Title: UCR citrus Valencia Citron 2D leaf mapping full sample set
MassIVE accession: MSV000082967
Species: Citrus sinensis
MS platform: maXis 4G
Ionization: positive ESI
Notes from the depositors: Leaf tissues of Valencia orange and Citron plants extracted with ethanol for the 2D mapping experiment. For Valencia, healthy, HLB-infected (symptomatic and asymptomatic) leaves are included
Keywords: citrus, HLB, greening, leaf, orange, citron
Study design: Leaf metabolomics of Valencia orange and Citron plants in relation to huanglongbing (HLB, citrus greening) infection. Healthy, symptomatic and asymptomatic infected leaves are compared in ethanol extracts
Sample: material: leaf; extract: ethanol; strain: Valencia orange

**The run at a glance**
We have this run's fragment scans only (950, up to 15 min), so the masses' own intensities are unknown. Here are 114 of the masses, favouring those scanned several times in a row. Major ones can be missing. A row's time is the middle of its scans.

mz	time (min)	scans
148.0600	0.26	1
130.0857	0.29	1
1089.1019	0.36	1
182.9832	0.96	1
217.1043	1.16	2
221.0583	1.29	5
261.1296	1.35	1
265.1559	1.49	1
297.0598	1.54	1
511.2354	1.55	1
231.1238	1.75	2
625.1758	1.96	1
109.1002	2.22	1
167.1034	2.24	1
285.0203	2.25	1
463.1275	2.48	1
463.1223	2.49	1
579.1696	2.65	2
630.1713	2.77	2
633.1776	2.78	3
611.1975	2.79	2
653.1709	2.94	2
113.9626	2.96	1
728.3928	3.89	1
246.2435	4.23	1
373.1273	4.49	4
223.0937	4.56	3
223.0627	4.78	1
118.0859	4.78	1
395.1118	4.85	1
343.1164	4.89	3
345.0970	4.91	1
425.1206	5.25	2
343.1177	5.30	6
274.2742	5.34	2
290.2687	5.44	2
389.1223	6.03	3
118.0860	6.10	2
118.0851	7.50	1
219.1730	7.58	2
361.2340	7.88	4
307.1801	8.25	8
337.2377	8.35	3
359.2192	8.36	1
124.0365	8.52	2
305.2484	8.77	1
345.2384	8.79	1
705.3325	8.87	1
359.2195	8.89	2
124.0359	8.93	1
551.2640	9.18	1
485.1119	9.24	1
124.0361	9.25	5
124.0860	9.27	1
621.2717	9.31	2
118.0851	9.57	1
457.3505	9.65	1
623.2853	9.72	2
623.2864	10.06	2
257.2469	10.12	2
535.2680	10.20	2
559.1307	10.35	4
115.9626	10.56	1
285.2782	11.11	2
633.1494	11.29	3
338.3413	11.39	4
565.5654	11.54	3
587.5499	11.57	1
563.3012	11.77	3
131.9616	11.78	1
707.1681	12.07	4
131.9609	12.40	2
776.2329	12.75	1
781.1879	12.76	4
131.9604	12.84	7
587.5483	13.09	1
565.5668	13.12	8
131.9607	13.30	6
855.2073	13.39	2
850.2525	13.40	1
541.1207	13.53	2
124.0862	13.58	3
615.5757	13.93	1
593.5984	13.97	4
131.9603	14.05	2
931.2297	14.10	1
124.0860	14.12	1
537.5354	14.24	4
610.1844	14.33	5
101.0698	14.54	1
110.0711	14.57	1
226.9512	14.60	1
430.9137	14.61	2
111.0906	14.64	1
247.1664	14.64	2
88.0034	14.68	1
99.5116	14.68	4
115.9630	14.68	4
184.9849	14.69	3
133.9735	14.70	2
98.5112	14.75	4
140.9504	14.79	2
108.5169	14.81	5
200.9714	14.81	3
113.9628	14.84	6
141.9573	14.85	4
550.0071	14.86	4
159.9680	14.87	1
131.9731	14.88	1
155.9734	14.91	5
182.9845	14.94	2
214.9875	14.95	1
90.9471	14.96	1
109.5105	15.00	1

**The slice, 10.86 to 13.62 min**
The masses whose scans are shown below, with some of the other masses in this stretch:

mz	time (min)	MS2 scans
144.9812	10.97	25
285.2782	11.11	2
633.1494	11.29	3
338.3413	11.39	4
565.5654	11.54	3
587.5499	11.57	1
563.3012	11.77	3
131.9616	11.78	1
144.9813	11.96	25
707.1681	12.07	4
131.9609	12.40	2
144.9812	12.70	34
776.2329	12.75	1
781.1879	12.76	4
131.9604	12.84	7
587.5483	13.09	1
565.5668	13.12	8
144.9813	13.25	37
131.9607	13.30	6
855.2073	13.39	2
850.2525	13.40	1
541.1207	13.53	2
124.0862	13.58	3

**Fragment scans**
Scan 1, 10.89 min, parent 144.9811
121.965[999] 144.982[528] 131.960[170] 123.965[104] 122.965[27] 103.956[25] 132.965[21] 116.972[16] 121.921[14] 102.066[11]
Reads as inorganic or metal-containing ion. Confidence 0.80.

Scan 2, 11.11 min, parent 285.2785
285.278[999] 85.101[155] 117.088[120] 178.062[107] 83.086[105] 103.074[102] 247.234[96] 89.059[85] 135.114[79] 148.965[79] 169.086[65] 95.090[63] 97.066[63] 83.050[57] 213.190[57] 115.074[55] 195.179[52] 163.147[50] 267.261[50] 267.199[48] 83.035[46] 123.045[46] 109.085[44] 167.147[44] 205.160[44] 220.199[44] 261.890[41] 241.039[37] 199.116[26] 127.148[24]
Likely formula C18H36O2 ([M+H]+, ion C18H37O2+).

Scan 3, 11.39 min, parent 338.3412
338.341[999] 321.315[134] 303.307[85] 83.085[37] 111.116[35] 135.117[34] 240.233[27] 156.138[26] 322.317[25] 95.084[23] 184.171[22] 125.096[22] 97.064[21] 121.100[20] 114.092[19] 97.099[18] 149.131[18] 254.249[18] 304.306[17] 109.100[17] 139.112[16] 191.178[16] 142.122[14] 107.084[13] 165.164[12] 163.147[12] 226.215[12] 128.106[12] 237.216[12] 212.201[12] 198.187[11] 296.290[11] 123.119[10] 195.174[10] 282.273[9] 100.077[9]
A weak lead: FA 22:1 amide, C22H43NO, [M+H]+. Confidence 0.55.
Peak assignments: m/z 338.341 C22H44NO+ precursor; m/z 321.315 C22H41O+ (loss of NH3); m/z 254.249 C16H32NO+ (loss of C6H12); m/z 240.233 C15H30NO+ (loss of C7H14); m/z 226.215 C14H28NO+; m/z 212.201 C13H26NO+; m/z 195.174 C13H23O+; m/z 165.164 C12H21+; m/z 163.147 C12H19+; m/z 156.138 C9H18NO+; m/z 149.131 C11H17+; m/z 142.122 C8H16NO+; m/z 139.112 C9H15O+; m/z 135.117 C10H15+; m/z 128.106 C7H14NO+; m/z 125.096 C8H13O+; m/z 121.100 C9H13+; m/z 114.092 C6H12NO+; m/z 111.116 C8H15+; m/z 109.100 C8H13+; m/z 97.064 C6H9O+; m/z 95.084 C7H11+; m/z 83.085 C6H11+

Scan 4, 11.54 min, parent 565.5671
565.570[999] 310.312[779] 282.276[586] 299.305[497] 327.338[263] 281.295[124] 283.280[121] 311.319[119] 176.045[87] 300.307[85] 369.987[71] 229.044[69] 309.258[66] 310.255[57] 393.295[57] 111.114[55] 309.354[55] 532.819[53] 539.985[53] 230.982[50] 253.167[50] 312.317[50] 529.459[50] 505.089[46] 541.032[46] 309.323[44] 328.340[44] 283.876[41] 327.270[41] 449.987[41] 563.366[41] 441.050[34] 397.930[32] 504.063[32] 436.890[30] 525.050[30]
Tentatively N-[2-(hexadecanoylamino)ethyl]octadecanamide, CCCCCCCCCCCCCCCCCC(=O)NCCNC(=O)CCCCCCCCCCCCCCC or a related isomer (C36H72N2O2, [M+H]+). Confidence 0.70.
Peak assignments: m/z 565.570 C36H73N2O2+ precursor; m/z 327.338 C20H43N2O+; m/z 310.312 C20H40NO+; m/z 309.323 C20H41N2+; m/z 299.305 C18H39N2O+; m/z 282.276 C18H36NO+; m/z 281.295 C18H37N2+

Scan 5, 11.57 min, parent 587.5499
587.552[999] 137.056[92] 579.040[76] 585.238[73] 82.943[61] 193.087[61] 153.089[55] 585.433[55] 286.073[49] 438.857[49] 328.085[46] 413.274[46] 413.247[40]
Appears at about the same time as scan 4, and the two masses fit one molecule, C36H72N2O2, as [M+H]+ there and [M+Na]+ here. So this ion is probably C36H72N2NaO2+.

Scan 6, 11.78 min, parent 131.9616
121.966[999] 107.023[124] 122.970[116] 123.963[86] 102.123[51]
Reads as inorganic or metal-containing ion. A better scan would help confirm this. Confidence 0.72.

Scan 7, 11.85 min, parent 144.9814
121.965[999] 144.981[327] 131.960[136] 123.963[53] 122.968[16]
Reads as inorganic or metal-containing ion. Confidence 0.80.

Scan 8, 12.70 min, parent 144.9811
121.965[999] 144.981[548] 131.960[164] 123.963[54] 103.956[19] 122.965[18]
Reads as inorganic or metal-containing ion. Confidence 0.80.

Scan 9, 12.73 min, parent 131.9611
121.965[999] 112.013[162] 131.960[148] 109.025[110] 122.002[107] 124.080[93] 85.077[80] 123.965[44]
Reads as inorganic or metal-containing ion. A better scan would help confirm this. Confidence 0.73.

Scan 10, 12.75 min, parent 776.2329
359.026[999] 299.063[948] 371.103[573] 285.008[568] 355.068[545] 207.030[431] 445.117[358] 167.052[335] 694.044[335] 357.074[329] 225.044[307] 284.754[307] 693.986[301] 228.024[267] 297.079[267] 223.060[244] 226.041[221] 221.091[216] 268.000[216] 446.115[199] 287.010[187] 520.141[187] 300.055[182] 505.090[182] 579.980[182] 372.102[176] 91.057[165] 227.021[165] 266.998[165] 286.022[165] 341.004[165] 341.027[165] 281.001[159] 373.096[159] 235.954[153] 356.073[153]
Reads as siloxane background ion. A better scan would help confirm this. Confidence 0.93.

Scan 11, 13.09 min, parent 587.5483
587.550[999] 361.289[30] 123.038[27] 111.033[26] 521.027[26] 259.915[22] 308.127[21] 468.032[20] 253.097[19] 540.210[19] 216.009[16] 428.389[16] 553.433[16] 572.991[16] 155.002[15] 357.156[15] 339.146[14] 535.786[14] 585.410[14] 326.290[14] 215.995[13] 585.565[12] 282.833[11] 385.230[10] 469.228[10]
The ion is C36H72N2NaO2+. This ion alone may not settle the call.

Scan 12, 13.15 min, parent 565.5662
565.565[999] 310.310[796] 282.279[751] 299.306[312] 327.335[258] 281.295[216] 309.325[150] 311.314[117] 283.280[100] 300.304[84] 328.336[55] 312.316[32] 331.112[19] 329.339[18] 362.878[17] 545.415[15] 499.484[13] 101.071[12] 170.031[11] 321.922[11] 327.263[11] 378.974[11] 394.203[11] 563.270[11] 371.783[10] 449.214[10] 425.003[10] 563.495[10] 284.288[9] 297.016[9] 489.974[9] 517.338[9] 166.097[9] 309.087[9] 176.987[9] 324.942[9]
[M+H]+ of C36H72N2O2; probably N-[2-(hexadecanoylamino)ethyl]octadecanamide, CCCCCCCCCCCCCCCCCC(=O)NCCNC(=O)CCCCCCCCCCCCCCC or a near isomer. Confidence 0.73. Class: Fatty Acyls.
Peak assignments: m/z 565.565 C36H73N2O2+ precursor; m/z 327.335 C20H43N2O+; m/z 310.310 C20H40NO+; m/z 309.325 C20H41N2+; m/z 299.306 C18H39N2O+; m/z 282.279 C18H36NO+; m/z 281.295 C18H37N2+

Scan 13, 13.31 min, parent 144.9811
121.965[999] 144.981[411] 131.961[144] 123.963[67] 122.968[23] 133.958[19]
Reads as inorganic or metal-containing ion. Confidence 0.80.

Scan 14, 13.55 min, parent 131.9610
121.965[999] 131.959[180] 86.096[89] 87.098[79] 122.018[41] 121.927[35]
Reads as inorganic or metal-containing ion. A better scan would help confirm this. Confidence 0.71.

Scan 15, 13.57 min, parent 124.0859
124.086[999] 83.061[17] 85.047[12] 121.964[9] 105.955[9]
The ion is C6H10N3+. A better scan would help confirm this.

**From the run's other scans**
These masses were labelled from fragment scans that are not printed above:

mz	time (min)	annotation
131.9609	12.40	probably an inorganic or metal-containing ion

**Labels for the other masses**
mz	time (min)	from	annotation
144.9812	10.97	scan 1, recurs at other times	probably an inorganic or metal-containing ion (perhaps background, or a peak's tail)
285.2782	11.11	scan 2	probably C18H36O2 [M+H]+
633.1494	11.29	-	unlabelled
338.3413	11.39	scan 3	tentatively FA 22:1 amide, C22H43NO [M+H]+, usually a lab contaminant
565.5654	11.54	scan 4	tentatively N-[2-(hexadecanoylamino)ethyl]octadecanamide or an isomer, C36H72N2O2 [M+H]+, usually a lab contaminant
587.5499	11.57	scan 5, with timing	probably [M+Na]+ of the molecule that gives 565.5654 (tentatively N-[2-(hexadecanoylamino)ethyl]octadecanamide or an isomer), usually a lab contaminant
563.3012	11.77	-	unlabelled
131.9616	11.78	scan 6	probably an inorganic or metal-containing ion
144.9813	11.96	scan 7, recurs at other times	probably an inorganic or metal-containing ion (perhaps background, or a peak's tail)
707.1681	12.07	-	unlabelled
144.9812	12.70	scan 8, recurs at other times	probably an inorganic or metal-containing ion (perhaps background, or a peak's tail)
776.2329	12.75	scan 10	probably a siloxane background ion
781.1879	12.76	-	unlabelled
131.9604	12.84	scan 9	probably an inorganic or metal-containing ion
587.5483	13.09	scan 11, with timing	probably [M+Na]+ of the molecule that gives 565.5668 (likely N-[2-(hexadecanoylamino)ethyl]octadecanamide or an isomer), usually a lab contaminant
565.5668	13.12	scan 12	likely N-[2-(hexadecanoylamino)ethyl]octadecanamide or an isomer, C36H72N2O2 [M+H]+, usually a lab contaminant
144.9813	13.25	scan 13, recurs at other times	probably an inorganic or metal-containing ion (perhaps background, or a peak's tail)
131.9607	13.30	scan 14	probably an inorganic or metal-containing ion
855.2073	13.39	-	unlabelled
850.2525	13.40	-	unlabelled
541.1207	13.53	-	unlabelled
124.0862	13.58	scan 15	probably C6H10N3+

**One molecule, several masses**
- At 11.54 min, 2 masses probably come from one molecule, tentatively N-[2-(hexadecanoylamino)ethyl]octadecanamide or an isomer (C36H72N2O2), usually a lab contaminant: 565.5654 [M+H]+ and 587.5499 [M+Na]+.
- At 13.12 min, 2 masses probably come from one molecule, likely N-[2-(hexadecanoylamino)ethyl]octadecanamide or an isomer (C36H72N2O2), usually a lab contaminant: 565.5668 [M+H]+ and 587.5483 [M+Na]+.